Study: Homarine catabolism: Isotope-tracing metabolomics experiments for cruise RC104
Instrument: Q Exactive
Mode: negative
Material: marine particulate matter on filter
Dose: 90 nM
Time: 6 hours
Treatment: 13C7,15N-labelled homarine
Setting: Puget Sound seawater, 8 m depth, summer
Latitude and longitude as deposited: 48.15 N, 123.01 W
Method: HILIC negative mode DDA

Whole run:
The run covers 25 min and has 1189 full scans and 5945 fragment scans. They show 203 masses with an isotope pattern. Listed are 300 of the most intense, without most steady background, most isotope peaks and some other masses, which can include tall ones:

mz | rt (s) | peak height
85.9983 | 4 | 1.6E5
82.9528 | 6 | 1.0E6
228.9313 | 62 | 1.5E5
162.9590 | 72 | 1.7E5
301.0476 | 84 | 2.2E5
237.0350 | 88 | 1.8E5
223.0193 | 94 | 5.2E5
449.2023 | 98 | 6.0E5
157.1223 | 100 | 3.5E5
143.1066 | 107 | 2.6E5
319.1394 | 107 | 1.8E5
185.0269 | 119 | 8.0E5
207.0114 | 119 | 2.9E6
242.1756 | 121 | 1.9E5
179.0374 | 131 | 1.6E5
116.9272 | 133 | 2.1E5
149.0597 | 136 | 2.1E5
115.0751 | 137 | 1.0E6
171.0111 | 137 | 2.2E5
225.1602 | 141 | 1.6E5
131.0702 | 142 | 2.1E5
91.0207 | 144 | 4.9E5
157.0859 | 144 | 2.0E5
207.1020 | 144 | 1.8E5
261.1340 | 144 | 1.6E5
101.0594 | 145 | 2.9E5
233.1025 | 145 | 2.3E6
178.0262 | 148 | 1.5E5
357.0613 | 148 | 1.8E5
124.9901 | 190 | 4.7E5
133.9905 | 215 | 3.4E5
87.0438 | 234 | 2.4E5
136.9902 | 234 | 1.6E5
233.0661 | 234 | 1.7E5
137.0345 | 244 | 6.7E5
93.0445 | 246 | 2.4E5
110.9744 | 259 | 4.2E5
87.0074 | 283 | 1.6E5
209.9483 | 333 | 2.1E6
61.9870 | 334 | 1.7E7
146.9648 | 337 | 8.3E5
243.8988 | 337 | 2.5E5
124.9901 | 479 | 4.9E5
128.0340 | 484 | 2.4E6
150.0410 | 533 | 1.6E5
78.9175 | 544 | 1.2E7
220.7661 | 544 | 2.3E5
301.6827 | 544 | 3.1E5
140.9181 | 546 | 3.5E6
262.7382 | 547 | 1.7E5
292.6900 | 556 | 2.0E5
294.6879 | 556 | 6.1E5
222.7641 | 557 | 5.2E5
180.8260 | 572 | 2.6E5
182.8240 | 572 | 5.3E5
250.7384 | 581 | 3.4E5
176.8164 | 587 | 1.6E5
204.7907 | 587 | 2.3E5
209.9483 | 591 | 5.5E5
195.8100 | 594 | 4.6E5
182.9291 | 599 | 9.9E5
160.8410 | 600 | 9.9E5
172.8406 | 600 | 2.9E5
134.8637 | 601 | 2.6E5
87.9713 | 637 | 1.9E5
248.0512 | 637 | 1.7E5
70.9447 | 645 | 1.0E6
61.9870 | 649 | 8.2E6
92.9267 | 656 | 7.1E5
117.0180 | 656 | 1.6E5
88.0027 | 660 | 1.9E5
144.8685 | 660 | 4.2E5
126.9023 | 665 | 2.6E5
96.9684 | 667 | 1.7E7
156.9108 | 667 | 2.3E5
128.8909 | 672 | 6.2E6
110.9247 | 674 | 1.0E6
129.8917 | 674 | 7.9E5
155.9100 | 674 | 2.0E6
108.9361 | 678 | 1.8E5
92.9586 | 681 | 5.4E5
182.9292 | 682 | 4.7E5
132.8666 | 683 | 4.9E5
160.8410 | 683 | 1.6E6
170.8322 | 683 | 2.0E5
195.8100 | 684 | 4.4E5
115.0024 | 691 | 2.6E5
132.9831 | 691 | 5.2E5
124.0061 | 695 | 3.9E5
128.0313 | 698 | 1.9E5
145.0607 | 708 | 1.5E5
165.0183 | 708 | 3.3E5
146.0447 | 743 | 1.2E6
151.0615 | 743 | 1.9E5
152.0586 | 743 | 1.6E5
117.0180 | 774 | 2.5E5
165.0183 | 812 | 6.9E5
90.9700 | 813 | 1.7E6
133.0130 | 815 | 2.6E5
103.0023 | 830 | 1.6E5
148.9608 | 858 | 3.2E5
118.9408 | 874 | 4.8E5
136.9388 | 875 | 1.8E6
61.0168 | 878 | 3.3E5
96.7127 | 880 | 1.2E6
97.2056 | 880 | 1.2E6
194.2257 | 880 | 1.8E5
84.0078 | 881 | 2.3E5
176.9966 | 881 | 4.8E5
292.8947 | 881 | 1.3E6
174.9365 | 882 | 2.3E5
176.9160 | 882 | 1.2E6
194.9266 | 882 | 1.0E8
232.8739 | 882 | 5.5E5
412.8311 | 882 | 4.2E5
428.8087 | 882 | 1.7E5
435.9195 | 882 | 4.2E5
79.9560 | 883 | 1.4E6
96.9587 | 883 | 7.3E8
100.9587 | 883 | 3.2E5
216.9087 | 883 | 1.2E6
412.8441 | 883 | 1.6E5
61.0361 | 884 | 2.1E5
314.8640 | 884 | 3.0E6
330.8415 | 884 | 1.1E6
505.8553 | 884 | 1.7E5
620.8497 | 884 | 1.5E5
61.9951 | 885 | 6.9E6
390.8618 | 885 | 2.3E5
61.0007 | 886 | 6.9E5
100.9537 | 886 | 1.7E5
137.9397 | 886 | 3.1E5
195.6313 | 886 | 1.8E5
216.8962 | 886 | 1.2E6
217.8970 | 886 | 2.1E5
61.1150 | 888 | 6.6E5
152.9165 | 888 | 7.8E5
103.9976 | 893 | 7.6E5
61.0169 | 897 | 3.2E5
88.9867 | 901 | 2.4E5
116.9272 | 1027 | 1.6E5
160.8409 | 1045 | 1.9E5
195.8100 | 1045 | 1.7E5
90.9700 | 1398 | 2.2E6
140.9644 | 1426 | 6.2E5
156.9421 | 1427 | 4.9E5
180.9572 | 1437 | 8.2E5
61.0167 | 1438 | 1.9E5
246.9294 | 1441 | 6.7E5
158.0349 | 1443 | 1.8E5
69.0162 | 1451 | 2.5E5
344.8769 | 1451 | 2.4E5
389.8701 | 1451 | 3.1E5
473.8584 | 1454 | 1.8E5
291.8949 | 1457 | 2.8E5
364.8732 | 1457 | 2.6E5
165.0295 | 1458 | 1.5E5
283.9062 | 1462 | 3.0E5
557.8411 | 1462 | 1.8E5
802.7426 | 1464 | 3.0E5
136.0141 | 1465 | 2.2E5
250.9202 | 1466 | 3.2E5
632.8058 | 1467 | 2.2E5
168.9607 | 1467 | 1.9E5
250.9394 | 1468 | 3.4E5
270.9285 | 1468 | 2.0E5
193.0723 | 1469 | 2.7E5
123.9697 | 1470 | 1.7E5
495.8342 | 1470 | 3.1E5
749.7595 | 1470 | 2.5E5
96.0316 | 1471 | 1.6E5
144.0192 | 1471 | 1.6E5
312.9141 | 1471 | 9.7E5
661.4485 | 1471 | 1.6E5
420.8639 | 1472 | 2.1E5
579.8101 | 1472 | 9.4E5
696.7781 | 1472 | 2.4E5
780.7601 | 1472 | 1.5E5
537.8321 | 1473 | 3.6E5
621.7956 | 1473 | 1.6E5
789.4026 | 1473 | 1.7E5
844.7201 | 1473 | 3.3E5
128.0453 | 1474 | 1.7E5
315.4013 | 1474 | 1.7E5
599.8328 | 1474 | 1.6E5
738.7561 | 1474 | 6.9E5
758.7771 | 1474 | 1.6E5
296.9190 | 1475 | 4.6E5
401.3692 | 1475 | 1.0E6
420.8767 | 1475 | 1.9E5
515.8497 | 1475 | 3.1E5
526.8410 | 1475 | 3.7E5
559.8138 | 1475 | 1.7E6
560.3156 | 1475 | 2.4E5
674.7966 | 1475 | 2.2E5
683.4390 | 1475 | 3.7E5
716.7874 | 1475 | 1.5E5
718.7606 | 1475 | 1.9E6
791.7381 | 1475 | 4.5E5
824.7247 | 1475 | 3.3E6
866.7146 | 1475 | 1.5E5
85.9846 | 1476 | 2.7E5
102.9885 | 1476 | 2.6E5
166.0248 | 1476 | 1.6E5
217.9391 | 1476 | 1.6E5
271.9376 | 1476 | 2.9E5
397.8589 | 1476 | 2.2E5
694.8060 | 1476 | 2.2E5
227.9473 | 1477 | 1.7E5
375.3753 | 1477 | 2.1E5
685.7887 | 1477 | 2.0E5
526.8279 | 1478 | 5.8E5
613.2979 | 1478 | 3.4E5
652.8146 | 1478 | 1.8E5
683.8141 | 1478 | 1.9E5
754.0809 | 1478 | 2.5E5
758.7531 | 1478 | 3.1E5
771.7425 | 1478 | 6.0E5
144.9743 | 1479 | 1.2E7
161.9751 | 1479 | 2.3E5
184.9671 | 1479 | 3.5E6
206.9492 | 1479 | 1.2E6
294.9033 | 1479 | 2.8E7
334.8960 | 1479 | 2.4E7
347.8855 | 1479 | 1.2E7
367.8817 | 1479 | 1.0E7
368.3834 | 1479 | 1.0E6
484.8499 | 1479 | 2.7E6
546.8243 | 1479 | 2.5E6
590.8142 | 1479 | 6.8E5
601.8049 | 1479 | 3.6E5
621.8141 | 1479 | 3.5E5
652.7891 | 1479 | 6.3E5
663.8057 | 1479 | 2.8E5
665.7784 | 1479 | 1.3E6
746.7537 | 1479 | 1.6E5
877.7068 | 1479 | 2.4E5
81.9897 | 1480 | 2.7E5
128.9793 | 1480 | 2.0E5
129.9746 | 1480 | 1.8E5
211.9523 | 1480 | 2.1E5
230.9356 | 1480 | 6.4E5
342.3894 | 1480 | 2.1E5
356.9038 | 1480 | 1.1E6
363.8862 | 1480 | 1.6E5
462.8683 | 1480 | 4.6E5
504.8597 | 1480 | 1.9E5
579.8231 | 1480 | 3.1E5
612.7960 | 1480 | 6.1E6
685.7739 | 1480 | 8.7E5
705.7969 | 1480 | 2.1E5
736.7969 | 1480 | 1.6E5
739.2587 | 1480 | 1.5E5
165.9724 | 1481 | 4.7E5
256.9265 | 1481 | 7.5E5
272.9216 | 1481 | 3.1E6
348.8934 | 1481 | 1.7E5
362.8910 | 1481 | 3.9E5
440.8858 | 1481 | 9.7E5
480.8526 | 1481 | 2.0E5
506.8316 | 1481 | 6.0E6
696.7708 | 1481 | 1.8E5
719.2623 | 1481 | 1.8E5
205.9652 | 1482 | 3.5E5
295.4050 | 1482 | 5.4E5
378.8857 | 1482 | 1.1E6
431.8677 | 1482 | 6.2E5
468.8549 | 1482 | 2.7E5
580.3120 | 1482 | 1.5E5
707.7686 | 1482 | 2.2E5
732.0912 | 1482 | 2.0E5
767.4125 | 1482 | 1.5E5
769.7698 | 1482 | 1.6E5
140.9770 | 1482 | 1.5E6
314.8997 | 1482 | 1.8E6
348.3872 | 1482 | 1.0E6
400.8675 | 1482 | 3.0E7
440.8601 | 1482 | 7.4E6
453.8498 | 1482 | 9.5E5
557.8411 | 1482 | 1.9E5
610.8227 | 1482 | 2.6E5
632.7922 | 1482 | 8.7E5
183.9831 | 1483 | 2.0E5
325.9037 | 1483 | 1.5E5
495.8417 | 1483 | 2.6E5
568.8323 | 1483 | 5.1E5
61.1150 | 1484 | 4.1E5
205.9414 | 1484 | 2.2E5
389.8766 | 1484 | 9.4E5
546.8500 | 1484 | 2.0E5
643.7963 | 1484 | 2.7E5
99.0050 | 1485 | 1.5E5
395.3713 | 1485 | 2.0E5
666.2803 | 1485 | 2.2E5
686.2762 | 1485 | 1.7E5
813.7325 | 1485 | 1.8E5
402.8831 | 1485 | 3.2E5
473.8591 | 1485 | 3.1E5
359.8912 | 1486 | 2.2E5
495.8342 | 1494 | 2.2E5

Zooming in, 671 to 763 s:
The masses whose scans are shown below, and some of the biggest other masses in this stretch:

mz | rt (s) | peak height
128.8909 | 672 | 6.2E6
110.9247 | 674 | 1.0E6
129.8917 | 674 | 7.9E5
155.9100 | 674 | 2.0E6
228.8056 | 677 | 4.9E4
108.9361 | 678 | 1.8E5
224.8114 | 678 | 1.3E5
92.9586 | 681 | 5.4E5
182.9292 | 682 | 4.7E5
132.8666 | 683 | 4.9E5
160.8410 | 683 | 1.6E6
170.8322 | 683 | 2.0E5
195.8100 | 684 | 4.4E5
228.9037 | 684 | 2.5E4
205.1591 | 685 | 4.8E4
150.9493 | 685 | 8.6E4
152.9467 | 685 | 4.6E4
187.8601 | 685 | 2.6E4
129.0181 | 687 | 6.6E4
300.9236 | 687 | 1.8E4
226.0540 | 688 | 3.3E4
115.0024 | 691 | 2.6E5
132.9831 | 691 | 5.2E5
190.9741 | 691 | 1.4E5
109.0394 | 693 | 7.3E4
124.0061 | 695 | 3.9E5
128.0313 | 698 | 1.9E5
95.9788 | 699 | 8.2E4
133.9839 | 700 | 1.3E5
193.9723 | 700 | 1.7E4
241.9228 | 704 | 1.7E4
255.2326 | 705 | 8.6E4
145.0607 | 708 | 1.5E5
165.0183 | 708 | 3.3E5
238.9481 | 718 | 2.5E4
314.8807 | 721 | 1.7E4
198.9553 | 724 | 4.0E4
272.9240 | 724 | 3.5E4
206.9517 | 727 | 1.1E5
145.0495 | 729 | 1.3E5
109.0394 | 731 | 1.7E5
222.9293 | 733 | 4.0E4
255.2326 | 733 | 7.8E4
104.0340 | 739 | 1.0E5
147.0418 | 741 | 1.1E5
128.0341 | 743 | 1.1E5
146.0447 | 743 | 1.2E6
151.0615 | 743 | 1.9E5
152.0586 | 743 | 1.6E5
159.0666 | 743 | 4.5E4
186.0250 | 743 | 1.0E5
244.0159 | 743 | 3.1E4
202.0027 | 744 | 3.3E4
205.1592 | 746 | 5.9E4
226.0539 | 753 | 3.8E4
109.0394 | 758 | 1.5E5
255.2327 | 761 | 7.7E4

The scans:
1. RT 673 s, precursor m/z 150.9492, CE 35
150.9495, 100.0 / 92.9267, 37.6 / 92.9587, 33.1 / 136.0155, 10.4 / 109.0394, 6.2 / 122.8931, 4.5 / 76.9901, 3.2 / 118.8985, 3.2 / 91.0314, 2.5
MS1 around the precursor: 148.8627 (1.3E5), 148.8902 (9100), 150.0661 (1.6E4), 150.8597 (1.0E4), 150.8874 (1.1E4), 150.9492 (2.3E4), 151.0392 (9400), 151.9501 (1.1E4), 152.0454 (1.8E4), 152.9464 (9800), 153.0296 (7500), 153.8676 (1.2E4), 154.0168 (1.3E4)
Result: Reads as inorganic or metal-containing ion. The spectrum may be mixed.

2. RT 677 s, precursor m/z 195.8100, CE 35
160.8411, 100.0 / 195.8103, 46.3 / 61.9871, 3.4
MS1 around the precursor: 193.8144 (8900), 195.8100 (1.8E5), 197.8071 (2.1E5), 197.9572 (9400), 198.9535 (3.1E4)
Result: Reads as inorganic or metal-containing ion. A better scan would help confirm this.

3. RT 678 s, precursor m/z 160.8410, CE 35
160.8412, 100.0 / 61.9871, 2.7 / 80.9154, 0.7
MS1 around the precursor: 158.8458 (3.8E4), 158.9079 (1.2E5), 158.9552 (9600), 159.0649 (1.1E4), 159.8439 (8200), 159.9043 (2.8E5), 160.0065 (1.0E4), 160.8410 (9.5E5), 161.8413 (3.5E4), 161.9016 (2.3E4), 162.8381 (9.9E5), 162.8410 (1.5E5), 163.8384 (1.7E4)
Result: Reads as inorganic or metal-containing ion.

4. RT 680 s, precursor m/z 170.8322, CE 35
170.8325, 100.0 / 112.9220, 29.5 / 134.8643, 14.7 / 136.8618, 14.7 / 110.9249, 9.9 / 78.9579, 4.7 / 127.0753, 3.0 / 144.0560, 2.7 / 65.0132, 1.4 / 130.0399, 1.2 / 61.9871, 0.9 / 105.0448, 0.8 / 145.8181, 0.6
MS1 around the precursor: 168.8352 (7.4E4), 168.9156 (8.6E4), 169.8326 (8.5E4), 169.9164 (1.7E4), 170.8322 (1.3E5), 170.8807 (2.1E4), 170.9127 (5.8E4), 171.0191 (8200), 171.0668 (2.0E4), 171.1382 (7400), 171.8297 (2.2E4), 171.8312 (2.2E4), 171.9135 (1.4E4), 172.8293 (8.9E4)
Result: Reads as inorganic or metal-containing ion.

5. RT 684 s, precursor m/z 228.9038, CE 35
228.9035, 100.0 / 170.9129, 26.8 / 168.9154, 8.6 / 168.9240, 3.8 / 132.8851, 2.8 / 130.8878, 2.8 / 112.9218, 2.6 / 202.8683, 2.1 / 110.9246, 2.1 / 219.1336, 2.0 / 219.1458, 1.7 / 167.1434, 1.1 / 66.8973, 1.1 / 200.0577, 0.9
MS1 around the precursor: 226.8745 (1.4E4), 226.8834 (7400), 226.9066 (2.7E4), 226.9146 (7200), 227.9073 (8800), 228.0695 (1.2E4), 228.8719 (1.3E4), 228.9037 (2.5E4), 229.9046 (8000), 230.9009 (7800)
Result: Reads as inorganic or metal-containing ion.

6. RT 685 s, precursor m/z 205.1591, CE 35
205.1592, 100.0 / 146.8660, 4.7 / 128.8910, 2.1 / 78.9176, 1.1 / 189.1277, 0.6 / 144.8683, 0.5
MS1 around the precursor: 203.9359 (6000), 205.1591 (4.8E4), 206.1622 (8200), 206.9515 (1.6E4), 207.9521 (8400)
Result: Best ion formula, uncertain: C14H21O-. A better scan would help confirm this.

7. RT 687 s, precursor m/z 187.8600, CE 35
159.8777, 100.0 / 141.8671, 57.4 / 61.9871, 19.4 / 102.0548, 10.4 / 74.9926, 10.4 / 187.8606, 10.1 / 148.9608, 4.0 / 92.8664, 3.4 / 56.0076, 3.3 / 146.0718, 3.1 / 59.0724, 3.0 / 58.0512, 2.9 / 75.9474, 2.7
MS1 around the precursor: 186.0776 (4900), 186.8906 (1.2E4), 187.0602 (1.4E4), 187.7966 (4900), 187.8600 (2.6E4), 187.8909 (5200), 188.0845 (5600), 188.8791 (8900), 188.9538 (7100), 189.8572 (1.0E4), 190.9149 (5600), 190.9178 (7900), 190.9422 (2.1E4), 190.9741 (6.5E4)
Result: Reads as inorganic or metal-containing ion.

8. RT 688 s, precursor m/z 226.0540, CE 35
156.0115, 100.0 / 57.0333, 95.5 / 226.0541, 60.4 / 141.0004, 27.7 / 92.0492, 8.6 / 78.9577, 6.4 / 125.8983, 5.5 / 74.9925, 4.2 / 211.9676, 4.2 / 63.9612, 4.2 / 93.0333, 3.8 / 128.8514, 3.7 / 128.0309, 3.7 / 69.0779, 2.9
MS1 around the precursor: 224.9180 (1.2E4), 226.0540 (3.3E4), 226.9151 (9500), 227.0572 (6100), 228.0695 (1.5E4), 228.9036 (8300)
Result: Composition C10H12NO3S-; not identified further.

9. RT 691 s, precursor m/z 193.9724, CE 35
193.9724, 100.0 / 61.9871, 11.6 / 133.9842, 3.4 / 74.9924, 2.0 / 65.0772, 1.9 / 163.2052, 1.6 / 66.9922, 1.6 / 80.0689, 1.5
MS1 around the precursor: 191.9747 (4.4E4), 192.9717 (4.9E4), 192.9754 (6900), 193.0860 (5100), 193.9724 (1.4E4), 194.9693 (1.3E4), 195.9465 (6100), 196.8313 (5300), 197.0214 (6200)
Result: Reads as inorganic or metal-containing ion. A better scan would help confirm this.

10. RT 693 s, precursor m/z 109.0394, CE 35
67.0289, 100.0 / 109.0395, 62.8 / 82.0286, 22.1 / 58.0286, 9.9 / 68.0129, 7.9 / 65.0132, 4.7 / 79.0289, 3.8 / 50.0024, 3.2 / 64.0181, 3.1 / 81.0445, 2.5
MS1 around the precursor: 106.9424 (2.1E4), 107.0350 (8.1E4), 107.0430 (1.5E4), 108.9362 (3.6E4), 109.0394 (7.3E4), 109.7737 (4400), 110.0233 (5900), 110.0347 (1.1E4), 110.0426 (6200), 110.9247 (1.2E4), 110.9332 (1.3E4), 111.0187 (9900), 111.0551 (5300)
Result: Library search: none. No confident formula. Neutral losses: HCN to 82.0286, C2H2O to 67.0289.

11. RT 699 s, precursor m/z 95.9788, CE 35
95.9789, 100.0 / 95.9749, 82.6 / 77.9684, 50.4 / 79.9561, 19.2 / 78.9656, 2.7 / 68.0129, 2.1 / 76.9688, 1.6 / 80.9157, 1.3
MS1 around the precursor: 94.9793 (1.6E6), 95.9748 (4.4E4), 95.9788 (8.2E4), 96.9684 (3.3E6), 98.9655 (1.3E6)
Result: Reads as inorganic or metal-containing ion.

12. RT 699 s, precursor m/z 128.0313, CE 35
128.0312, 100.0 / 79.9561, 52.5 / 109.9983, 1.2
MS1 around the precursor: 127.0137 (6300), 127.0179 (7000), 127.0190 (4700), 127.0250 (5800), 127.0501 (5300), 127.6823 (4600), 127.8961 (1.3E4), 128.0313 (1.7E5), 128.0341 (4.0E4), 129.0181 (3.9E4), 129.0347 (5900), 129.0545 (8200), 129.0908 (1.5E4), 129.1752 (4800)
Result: Reads as inorganic or metal-containing ion.

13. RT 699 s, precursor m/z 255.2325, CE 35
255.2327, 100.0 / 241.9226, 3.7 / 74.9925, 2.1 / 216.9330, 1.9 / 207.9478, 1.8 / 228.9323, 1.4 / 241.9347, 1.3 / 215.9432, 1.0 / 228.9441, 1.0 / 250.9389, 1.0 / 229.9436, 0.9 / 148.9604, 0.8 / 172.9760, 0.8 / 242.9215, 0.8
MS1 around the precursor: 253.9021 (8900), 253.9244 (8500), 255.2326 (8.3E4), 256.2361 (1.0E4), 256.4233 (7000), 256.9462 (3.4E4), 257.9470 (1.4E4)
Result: Best ion formula, uncertain: C16H31O2-.

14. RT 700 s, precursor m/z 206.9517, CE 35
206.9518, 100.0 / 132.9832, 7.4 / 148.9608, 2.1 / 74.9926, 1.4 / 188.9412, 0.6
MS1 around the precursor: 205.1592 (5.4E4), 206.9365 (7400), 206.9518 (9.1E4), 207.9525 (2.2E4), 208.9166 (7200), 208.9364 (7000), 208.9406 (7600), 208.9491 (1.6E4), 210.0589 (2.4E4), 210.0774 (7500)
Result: Reads as inorganic or metal-containing ion. A better scan would help confirm this.

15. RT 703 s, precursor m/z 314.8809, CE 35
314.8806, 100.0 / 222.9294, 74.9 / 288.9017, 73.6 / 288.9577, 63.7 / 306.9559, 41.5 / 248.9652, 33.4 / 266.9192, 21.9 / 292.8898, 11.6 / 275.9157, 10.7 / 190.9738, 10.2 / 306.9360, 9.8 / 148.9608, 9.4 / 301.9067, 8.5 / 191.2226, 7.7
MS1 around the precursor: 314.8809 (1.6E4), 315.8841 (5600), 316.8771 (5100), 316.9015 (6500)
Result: Reads as inorganic or metal-containing ion.

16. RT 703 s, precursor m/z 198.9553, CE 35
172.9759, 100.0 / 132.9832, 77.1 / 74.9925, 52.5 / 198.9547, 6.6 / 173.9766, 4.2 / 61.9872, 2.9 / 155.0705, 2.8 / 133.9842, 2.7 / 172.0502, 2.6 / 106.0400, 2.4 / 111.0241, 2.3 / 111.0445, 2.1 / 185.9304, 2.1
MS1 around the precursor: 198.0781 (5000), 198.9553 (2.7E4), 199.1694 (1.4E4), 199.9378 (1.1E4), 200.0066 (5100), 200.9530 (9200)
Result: Reads as inorganic or metal-containing ion.

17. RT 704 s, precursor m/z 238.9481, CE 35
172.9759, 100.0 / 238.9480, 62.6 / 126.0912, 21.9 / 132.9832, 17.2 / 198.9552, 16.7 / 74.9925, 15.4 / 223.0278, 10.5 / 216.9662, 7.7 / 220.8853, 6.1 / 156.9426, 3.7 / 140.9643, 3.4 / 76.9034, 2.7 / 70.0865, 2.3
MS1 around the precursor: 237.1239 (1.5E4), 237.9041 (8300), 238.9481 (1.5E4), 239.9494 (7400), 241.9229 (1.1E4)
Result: Reads as inorganic or metal-containing ion.

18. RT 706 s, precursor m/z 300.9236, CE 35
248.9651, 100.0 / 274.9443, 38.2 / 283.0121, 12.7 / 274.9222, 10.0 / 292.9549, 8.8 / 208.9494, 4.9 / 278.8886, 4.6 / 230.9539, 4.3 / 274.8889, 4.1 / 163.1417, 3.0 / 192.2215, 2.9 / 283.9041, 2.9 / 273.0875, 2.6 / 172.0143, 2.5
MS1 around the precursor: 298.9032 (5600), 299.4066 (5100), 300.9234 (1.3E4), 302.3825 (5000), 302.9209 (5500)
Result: Reads as inorganic or metal-containing ion.

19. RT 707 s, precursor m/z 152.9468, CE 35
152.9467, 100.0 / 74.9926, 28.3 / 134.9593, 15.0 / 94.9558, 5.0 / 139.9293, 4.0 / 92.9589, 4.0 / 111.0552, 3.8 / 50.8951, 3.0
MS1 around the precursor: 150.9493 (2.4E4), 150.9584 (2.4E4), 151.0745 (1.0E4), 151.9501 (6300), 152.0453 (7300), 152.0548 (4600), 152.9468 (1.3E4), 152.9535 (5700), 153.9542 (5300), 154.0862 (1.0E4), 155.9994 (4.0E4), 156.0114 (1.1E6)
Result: Reads as inorganic or metal-containing ion.

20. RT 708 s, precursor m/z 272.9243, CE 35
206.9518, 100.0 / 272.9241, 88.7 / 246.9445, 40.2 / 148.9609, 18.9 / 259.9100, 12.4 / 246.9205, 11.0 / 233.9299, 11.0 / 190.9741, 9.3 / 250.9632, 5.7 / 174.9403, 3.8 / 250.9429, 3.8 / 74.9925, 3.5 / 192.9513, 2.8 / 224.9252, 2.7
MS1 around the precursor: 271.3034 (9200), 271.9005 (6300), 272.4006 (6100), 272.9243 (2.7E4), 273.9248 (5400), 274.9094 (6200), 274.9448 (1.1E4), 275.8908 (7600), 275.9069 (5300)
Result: Reads as inorganic or metal-containing ion.

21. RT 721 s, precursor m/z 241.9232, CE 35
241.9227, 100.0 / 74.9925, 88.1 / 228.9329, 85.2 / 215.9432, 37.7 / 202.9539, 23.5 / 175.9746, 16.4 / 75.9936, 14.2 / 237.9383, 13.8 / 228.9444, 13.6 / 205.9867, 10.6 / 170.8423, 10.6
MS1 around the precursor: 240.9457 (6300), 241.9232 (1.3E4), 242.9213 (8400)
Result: Reads as inorganic or metal-containing ion.

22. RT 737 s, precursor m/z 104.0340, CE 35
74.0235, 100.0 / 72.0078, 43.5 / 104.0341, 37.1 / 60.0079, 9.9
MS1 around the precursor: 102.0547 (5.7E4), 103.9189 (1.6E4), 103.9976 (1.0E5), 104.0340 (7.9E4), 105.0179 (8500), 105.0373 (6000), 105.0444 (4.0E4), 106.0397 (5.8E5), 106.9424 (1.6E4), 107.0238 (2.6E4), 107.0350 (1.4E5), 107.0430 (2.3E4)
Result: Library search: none. No confident formula. Neutral losses: CH2O to 74.0235, CH4O to 72.0078. The spectrum may be mixed.

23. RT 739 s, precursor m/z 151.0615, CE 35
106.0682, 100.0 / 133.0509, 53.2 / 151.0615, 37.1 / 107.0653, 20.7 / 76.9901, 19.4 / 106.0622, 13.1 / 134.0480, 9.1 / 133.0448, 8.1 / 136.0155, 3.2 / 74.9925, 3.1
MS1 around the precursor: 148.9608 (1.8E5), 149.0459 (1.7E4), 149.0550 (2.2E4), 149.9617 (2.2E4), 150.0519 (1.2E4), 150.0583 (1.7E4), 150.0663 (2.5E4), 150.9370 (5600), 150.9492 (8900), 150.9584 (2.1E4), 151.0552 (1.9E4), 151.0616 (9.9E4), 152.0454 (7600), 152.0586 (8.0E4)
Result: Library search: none. No confident formula. Neutral losses: H2O to 133.0509. Low-mass fragments fit 133.0509 C5H9O4-.

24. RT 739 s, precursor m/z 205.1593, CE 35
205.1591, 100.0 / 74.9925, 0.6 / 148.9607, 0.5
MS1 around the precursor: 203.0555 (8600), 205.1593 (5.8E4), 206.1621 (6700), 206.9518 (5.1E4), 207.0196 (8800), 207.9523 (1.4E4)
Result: Best ion formula, uncertain: C14H21O-. A better scan would help confirm this.

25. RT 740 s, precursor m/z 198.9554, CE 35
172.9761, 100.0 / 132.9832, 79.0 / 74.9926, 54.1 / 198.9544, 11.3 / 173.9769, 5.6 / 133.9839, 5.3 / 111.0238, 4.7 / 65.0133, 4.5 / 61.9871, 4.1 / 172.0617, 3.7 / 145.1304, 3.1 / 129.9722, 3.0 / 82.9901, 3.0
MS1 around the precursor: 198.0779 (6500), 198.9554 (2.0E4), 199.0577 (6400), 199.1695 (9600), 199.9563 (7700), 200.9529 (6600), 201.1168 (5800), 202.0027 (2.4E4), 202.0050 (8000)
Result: Reads as inorganic or metal-containing ion.

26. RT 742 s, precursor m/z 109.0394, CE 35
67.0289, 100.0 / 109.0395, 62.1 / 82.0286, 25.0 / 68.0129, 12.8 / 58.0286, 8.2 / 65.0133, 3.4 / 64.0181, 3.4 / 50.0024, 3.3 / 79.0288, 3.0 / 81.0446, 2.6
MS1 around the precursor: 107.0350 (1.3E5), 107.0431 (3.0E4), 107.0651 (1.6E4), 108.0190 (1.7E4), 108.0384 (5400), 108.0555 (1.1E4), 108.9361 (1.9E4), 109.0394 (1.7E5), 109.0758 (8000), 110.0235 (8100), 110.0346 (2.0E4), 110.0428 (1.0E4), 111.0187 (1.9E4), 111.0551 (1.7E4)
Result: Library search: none. No confident formula. Neutral losses: HCN to 82.0286, C2H2O to 67.0289.

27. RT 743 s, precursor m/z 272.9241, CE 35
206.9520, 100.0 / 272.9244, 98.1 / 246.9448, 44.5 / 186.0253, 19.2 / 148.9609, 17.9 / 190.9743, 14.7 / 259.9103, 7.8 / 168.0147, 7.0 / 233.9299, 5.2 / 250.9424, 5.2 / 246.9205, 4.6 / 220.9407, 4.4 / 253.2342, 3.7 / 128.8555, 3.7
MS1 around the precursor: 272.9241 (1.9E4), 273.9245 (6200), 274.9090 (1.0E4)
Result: Reads as inorganic or metal-containing ion.

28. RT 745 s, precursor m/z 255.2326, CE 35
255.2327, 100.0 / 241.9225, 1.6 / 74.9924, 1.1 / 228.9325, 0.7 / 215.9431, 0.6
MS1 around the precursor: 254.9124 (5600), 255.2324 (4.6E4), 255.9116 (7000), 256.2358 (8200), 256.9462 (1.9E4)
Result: Best ion formula, uncertain: C16H31O2-.

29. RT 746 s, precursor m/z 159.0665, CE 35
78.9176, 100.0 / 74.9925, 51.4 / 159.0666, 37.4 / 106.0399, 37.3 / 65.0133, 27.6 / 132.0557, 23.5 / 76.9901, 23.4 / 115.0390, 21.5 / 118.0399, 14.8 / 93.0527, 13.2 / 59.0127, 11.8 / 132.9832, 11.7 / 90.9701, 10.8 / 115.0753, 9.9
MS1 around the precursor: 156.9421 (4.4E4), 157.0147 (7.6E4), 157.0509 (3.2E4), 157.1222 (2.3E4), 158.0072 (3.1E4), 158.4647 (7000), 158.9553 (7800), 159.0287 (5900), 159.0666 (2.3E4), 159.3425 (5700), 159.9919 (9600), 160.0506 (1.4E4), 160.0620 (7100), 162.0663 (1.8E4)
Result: Best ion formula, uncertain: C7H11O4-. A better scan would help confirm this. Much of the strong signal is not assigned to this ion.

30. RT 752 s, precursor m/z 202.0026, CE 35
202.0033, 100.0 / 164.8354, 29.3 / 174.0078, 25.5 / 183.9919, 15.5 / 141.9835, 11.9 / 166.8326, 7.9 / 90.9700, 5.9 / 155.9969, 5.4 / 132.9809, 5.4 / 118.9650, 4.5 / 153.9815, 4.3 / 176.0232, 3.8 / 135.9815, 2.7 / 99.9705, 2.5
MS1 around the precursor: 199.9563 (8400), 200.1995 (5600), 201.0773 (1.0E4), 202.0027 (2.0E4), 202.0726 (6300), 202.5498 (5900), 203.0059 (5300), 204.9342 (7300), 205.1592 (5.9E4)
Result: Reads as inorganic or metal-containing ion.

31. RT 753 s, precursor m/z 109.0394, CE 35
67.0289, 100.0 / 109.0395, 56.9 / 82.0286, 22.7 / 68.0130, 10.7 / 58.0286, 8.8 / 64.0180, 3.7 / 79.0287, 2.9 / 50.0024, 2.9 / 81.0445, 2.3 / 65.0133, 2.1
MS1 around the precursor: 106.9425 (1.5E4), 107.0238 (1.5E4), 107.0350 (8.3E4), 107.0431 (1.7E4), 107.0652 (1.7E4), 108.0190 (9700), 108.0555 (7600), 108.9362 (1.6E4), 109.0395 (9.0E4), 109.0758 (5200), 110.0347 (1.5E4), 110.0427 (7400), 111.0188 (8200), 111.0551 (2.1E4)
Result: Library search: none. No confident formula. Neutral losses: HCN to 82.0286, C2H2O to 67.0289.

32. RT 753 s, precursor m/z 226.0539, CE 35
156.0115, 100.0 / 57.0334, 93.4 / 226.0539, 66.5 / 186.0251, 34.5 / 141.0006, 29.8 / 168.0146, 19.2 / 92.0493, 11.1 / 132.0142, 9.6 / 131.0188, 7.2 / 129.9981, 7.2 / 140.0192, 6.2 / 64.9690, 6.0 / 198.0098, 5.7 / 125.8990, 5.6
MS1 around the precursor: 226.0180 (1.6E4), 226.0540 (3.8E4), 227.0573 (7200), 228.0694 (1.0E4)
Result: Composition C10H12NO3S-; not identified further.

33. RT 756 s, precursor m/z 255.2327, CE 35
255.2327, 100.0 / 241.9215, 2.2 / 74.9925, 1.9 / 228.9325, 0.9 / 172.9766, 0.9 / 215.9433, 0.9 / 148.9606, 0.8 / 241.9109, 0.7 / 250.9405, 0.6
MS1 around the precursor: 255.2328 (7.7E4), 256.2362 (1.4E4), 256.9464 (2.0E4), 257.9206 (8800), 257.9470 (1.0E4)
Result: Composition C16H31O2-; not identified further.

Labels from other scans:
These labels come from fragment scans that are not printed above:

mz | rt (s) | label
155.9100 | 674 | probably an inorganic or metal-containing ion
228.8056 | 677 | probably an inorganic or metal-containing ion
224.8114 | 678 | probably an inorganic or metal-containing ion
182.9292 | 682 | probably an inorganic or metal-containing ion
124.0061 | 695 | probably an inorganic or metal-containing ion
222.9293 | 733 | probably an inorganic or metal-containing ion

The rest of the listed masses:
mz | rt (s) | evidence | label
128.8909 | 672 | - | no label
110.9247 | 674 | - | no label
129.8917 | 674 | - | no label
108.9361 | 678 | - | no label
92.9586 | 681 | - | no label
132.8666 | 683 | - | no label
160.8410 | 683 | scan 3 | probably an inorganic or metal-containing ion
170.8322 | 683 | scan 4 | probably an inorganic or metal-containing ion
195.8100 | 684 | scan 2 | probably an inorganic or metal-containing ion
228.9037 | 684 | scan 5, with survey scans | probably an isotope peak of 226.9066
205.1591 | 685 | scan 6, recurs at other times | tentatively C14H21O- (perhaps background, or a peak's tail)
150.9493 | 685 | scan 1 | probably an inorganic or metal-containing ion
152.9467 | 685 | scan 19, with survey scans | probably an isotope peak of 150.9493
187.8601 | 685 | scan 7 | probably an inorganic or metal-containing ion
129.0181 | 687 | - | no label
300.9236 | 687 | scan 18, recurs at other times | probably an inorganic or metal-containing ion (perhaps background, or a peak's tail)
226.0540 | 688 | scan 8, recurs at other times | probably C10H12NO3S- (perhaps background, or a peak's tail)
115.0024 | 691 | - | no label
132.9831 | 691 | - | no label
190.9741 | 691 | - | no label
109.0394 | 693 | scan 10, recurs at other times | no label (perhaps background, or a peak's tail)
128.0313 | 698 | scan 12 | probably an inorganic or metal-containing ion
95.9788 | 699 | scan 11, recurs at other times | probably an inorganic or metal-containing ion (perhaps background, or a peak's tail)
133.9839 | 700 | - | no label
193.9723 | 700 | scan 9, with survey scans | probably an isotope peak of 191.9748
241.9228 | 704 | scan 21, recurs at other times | probably an inorganic or metal-containing ion (perhaps background, or a peak's tail)
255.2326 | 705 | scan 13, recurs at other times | tentatively C16H31O2- (perhaps background, or a peak's tail)
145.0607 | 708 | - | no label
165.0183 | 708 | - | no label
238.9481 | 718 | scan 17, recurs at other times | probably an inorganic or metal-containing ion (perhaps background, or a peak's tail)
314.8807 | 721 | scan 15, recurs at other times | probably an inorganic or metal-containing ion (perhaps background, or a peak's tail)
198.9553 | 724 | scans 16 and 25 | probably an inorganic or metal-containing ion
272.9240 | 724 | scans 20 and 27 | probably an inorganic or metal-containing ion
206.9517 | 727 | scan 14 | probably an inorganic or metal-containing ion
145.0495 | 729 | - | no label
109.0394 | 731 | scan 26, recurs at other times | no label (perhaps background, or a peak's tail)
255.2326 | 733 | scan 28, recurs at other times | tentatively C16H31O2- (perhaps background, or a peak's tail)
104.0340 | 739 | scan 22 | no label
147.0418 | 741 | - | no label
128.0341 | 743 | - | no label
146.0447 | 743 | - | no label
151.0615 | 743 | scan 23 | no label
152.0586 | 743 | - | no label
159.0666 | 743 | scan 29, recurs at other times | tentatively C7H11O4- (the spectrum may be mixed) (perhaps background, or a peak's tail)
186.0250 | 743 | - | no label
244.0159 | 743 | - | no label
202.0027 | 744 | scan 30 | probably an inorganic or metal-containing ion
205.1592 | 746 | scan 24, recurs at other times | tentatively C14H21O- (perhaps background, or a peak's tail)
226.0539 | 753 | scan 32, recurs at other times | probably C10H12NO3S- (perhaps background, or a peak's tail)
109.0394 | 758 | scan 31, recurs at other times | no label (perhaps background, or a peak's tail)
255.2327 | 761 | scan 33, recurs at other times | probably C16H31O2- (perhaps background, or a peak's tail)